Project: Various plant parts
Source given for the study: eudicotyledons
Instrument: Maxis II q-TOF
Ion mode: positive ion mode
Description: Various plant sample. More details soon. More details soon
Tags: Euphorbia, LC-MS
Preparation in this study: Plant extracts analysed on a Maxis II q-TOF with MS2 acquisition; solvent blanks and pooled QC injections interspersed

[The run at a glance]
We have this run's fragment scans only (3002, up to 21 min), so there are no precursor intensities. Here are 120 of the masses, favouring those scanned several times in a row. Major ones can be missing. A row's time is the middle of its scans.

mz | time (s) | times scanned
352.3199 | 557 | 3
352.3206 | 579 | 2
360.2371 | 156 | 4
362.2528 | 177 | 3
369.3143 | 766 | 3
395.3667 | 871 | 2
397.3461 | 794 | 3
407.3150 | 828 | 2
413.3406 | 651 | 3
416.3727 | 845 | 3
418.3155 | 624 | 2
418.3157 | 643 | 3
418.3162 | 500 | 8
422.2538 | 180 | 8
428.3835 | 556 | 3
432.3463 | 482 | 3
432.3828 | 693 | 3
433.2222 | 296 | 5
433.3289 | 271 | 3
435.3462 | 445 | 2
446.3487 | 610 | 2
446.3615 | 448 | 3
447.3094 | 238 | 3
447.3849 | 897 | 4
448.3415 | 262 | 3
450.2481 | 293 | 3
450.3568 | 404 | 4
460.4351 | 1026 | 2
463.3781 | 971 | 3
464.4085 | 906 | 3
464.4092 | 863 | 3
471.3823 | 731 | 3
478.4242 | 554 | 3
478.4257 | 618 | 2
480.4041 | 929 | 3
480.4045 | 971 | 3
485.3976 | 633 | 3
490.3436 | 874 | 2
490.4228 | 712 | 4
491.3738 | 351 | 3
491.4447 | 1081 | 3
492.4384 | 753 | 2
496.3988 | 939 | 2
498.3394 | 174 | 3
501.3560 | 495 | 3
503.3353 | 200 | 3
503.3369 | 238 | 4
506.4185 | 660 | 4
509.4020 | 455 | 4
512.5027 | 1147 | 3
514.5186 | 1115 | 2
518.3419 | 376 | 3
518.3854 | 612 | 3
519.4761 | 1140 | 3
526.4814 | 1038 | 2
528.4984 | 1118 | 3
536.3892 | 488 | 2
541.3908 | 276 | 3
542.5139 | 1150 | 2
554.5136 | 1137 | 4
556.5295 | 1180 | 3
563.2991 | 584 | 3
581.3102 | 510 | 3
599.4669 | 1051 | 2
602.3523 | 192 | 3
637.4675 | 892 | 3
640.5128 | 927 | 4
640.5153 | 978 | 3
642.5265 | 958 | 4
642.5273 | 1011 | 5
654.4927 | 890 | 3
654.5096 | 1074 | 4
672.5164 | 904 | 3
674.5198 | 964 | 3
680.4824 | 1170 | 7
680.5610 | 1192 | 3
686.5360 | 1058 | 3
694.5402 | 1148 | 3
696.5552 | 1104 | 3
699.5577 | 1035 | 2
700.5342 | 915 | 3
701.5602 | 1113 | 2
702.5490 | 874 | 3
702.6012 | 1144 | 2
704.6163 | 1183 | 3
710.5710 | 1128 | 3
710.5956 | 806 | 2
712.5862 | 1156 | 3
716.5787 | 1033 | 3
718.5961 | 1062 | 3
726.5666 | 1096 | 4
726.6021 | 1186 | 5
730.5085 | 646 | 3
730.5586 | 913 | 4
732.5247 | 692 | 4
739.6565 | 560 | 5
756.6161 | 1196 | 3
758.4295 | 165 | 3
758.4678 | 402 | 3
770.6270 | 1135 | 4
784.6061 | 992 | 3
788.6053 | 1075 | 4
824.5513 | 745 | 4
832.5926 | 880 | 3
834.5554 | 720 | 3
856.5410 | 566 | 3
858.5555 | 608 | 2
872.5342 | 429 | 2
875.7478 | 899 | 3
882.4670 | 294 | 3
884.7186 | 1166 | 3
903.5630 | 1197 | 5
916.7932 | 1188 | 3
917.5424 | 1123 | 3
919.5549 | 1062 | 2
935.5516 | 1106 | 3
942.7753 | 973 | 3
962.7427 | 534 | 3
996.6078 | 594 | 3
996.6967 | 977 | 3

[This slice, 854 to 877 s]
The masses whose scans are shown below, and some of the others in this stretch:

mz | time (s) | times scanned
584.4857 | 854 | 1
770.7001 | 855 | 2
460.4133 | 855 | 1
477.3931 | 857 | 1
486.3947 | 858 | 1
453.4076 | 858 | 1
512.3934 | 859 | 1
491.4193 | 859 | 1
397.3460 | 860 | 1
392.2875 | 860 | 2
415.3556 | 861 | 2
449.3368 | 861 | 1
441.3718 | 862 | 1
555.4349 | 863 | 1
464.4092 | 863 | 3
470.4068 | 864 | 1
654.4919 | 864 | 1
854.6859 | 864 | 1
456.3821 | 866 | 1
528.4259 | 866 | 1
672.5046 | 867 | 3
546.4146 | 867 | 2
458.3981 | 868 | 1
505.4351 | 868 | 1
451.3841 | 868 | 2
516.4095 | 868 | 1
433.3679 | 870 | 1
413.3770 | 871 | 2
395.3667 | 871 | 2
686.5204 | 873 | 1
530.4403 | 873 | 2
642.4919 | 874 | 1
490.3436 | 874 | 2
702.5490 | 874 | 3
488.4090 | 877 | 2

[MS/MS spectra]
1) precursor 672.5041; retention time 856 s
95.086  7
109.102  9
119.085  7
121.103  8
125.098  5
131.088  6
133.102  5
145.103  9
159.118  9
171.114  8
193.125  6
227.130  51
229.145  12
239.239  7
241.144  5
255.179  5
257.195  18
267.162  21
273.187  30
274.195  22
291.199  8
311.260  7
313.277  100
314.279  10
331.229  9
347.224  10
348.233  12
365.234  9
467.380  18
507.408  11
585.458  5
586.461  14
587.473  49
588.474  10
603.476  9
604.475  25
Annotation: By mass alone: 125.098 C8H13O+, 109.102 C8H13+, 95.086 C7H11+.

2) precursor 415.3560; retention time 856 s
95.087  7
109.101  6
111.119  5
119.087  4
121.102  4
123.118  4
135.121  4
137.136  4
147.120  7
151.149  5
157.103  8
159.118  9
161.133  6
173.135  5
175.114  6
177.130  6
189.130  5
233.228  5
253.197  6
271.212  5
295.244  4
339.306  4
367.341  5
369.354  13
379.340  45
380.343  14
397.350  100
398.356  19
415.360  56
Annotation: Likely formula C28H46O2 ([M+H]+, ion C28H47O2+). Confidence 0.84.
Annotated peaks: 95.087 = C7H11+; 109.101 = C8H13+; 119.087 = C9H11+; 151.149 = C11H19+; 233.228 = C17H29+; 339.306 = C25H39+ (loss of C3H8O2); 369.354 = C27H45+ (loss of CH2O2); 397.350 = C28H45O+ (loss of H2O); 415.360 = C28H47O2+ (precursor)

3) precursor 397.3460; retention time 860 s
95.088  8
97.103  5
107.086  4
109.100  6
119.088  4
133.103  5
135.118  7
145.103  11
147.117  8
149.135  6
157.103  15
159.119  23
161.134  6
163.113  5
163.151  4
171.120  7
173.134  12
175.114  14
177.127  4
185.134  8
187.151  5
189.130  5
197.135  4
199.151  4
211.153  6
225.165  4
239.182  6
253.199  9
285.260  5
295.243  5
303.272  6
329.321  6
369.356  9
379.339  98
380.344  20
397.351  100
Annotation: Appears at about the same time as scan 2, and the two masses fit one molecule, C28H46O2, as [M+H]+ there and [M+H-H2O]+ here. The ion is then C28H45O+.
Structure candidates for C28H44O [M+H]+, most likely first: Ergosterol, CC(C)C(C)C=CC(C)C1CCC2C3=CC=C4CC(O)CCC4(C)C3CCC21C 0.08; CC1=C(C=CC2=CCCC3(C)C2CCC3C(C)C=CC(C)C(C)C)CC(O)CC1 0.07; CC(C)C(C)C=CC(C)C1CCC2C3=CCC4CCCC(=O)C4(C)C3CCC21C 0.06; CC(C)=C(C)CCC(C)C1CCC2C3=CC=C4CCCC(O)C4(C)C3CCC21C 0.04; something else 0.75
Annotated peaks: 97.103 = C7H13+; 107.086 = C8H11+; 109.100 = C8H13+; 163.113 = C11H15O+; 177.127 = C12H17O+; 225.165 = C17H21+; 285.260 = C21H33+; 295.243 = C22H31+; 329.321 = C24H41+ (loss of C4H4O); 379.339 = C28H43+ (loss of H2O)

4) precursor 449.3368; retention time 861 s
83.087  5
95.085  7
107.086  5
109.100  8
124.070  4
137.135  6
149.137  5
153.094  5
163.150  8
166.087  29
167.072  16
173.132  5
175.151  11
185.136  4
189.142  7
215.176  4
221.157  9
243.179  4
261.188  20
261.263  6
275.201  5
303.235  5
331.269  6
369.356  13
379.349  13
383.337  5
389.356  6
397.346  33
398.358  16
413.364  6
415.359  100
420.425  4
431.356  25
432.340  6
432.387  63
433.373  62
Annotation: Tentative composition C29H46NaO2+. Another ion of the same compound would help confirm this. Some main peaks are unassigned, so the spectrum may be mixed.

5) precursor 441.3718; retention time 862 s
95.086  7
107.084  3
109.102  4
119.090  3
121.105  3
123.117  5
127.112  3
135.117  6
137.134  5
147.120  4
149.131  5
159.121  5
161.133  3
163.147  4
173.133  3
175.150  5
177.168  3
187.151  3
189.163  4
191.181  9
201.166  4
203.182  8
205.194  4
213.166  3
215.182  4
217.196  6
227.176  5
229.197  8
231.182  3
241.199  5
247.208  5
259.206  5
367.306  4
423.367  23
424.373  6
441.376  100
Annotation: Ion formula C30H49O2+; adduct and structure open.

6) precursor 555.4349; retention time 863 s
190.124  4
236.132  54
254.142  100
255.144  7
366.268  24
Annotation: Tentative composition C31H59N2O6+. Confidence 0.57.
Annotated peaks: 190.124 = C12H16NO+

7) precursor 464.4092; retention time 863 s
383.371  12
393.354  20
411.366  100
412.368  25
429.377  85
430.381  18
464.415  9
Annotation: Likely formula C29H50O3 ([M+NH4]+, ion C29H54NO3+). Confidence 0.97.
Annotated peaks: 393.354 = C29H45+; 411.366 = C29H47O+ (loss of 2 H2O + NH3)

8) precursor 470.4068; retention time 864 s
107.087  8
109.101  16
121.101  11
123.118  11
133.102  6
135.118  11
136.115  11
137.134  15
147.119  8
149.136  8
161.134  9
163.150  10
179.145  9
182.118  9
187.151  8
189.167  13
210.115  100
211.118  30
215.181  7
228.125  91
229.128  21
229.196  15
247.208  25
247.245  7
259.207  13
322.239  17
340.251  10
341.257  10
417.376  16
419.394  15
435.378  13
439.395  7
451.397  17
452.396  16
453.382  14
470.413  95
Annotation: Neutral losses: NH3 to 453.382, H2O to 452.396. By mass alone: 137.134 C10H17+, 109.101 C8H13+, 107.087 C8H11+.

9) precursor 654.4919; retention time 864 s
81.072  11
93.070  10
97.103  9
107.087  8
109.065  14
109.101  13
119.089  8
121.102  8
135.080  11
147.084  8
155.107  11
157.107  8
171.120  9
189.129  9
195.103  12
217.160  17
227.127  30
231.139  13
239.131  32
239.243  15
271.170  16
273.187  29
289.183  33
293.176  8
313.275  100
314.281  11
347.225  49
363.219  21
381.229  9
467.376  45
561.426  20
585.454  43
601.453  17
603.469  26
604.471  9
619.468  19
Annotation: By mass alone: 109.101 C8H13+, 107.087 C8H11+.

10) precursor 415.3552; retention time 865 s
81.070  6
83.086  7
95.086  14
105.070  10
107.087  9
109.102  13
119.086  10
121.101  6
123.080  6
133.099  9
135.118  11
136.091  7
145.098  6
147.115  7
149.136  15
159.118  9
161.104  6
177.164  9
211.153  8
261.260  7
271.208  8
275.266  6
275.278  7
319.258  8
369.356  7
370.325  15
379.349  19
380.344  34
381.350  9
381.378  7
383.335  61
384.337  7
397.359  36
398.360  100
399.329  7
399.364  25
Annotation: By mass alone: 109.102 C8H13+, 95.086 C7H11+, 83.086 C6H11+.

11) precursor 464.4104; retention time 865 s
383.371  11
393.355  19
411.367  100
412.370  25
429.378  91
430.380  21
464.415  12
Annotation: Ion formula C29H54NO3+; adduct and structure open.

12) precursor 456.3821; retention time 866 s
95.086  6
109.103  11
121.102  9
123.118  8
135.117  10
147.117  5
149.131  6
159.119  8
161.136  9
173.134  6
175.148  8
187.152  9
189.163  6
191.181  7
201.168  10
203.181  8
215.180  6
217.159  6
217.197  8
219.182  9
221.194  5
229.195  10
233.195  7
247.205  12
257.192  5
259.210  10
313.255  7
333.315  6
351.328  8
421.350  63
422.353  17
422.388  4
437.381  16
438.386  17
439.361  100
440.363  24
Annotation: Likely formula C30H46O2 ([M+NH4]+, ion C30H50NO2+). A better scan would help confirm this. Confidence 0.84.
Annotated peaks: 95.086 = C7H11+; 109.103 = C8H13+; 189.163 = C14H21+; 191.181 = C14H23+; 203.181 = C15H23+; 215.180 = C16H23+; 217.159 = C15H21O+; 217.197 = C16H25+; 229.195 = C17H25+; 247.205 = C17H27O+; 257.192 = C18H25O+; 313.255 = C22H33O+; 333.315 = C23H41O+; 351.328 = C23H43O2+; 421.350 = C30H45O+ (loss of H2O + NH3); 439.361 = C30H47O2+ (loss of NH3)

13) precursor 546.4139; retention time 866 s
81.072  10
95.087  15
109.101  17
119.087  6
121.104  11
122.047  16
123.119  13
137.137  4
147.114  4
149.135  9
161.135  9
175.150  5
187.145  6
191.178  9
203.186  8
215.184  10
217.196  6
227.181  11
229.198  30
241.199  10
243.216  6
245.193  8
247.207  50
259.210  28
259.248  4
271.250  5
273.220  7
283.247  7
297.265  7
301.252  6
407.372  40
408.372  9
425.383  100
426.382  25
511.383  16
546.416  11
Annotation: Ion formula C33H56NO5+; adduct and structure open. Confidence 0.98.
Annotated peaks: 109.101 = C8H13+; 119.087 = C9H11+; 191.178 = C14H23+; 217.196 = C16H25+; 227.181 = C17H23+; 247.207 = C17H27O+; 273.220 = C19H29O+; 301.252 = C21H33O+; 511.383 = C33H51O4+ (loss of H2O + NH3); 546.416 = C33H56NO5+ (precursor)

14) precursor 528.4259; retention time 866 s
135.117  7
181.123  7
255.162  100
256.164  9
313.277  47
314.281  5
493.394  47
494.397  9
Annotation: Ion formula C30H58NO6+; adduct and structure open. Confidence 0.99.
Annotated peaks: 181.123 = C11H17O2+

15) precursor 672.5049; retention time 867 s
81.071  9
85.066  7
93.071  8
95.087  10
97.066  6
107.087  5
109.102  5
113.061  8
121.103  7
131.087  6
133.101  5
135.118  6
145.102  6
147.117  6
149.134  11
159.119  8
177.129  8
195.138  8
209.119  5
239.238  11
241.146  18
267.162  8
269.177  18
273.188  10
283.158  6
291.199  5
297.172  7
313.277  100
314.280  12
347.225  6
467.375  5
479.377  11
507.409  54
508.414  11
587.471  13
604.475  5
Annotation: By mass alone: 109.102 C8H13+, 107.087 C8H11+, 95.087 C7H11+, 93.071 C7H9+, 85.066 C5H9O+, 81.071 C6H9+.

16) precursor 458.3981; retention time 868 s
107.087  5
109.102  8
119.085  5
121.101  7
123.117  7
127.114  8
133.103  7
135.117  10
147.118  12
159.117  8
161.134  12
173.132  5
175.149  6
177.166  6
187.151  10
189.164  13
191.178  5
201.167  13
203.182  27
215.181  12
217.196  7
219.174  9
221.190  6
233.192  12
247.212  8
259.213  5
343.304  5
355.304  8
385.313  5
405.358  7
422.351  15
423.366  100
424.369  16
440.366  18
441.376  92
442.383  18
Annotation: Likely formula C30H48O2 ([M+NH4]+, ion C30H52NO2+). Confidence 0.95.
Annotated peaks: 107.087 = C8H11+; 109.102 = C8H13+; 119.085 = C9H11+; 173.132 = C13H17+; 189.164 = C14H21+; 191.178 = C14H23+; 215.181 = C16H23+; 217.196 = C16H25+; 219.174 = C15H23O+; 221.190 = C15H25O+; 233.192 = C16H25O+; 385.313 = C26H41O2+ (loss of C4H11N); 423.366 = C30H47O+ (loss of H2O + NH3); 441.376 = C30H49O2+ (loss of NH3)

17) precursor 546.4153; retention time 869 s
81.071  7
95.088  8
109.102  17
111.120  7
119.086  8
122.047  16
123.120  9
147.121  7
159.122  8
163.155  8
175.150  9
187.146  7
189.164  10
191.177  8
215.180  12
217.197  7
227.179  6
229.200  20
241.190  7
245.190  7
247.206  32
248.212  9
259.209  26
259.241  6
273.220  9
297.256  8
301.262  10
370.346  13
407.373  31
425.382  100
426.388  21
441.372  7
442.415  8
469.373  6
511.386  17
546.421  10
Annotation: Ion formula C33H56NO5+; adduct and structure open. A better scan would help confirm this. Confidence 0.96.
Annotated peaks: 81.071 = C6H9+; 109.102 = C8H13+; 119.086 = C9H11+; 187.146 = C14H19+; 189.164 = C14H21+; 215.180 = C16H23+; 227.179 = C17H23+; 245.190 = C17H25O+; 247.206 = C17H27O+; 259.241 = C19H31+; 273.220 = C19H29O+; 297.256 = C22H33+; 370.346 = C26H44N+; 441.372 = C30H49O2+; 546.421 = C33H56NO5+ (precursor)

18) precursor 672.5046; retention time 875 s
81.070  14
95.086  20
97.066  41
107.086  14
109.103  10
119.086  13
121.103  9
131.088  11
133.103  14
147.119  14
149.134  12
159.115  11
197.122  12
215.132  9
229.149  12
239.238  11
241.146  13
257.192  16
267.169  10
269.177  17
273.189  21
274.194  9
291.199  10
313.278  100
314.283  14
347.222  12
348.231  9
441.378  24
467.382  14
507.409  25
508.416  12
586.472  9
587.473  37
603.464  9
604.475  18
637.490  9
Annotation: By mass alone: 107.086 C8H11+, 97.066 C6H9O+, 95.086 C7H11+, 81.070 C6H9+.

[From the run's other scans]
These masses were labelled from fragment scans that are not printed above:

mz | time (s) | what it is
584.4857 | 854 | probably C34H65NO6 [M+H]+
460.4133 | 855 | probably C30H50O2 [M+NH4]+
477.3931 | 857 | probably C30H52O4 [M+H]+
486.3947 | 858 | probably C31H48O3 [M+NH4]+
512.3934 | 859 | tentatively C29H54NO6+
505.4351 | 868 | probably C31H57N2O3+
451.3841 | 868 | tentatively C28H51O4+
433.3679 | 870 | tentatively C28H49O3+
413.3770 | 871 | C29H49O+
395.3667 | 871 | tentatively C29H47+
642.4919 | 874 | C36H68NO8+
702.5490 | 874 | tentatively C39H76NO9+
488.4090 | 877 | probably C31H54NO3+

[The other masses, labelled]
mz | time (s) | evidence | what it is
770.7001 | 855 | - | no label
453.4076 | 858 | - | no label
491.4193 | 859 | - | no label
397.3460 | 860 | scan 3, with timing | probably [M+H-H2O]+ of the molecule that gives 415.3556 (C28H46O2)
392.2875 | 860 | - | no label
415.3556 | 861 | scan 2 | probably C28H46O2 [M+H]+
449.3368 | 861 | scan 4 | tentatively C29H46NaO2+ (the spectrum may be mixed)
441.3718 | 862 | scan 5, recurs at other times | probably C30H49O2+ (perhaps background, or a peak's tail)
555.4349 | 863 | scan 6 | tentatively C31H59N2O6+
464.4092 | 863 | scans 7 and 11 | probably C29H50O3 [M+NH4]+
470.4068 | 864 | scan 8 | no label
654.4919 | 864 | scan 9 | no label
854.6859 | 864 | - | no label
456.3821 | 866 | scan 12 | probably C30H46O2 [M+NH4]+
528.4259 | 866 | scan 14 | C30H58NO6+
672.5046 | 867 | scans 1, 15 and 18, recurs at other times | no label (perhaps background, or a peak's tail)
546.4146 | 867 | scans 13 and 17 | C33H56NO5+
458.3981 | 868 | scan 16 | probably C30H48O2 [M+NH4]+
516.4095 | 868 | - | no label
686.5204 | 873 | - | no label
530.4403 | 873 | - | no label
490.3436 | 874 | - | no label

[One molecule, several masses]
- At 861 s, 2 masses probably come from one molecule, C28H46O2: 415.3556 [M+H]+ and 397.3460 [M+H-H2O]+.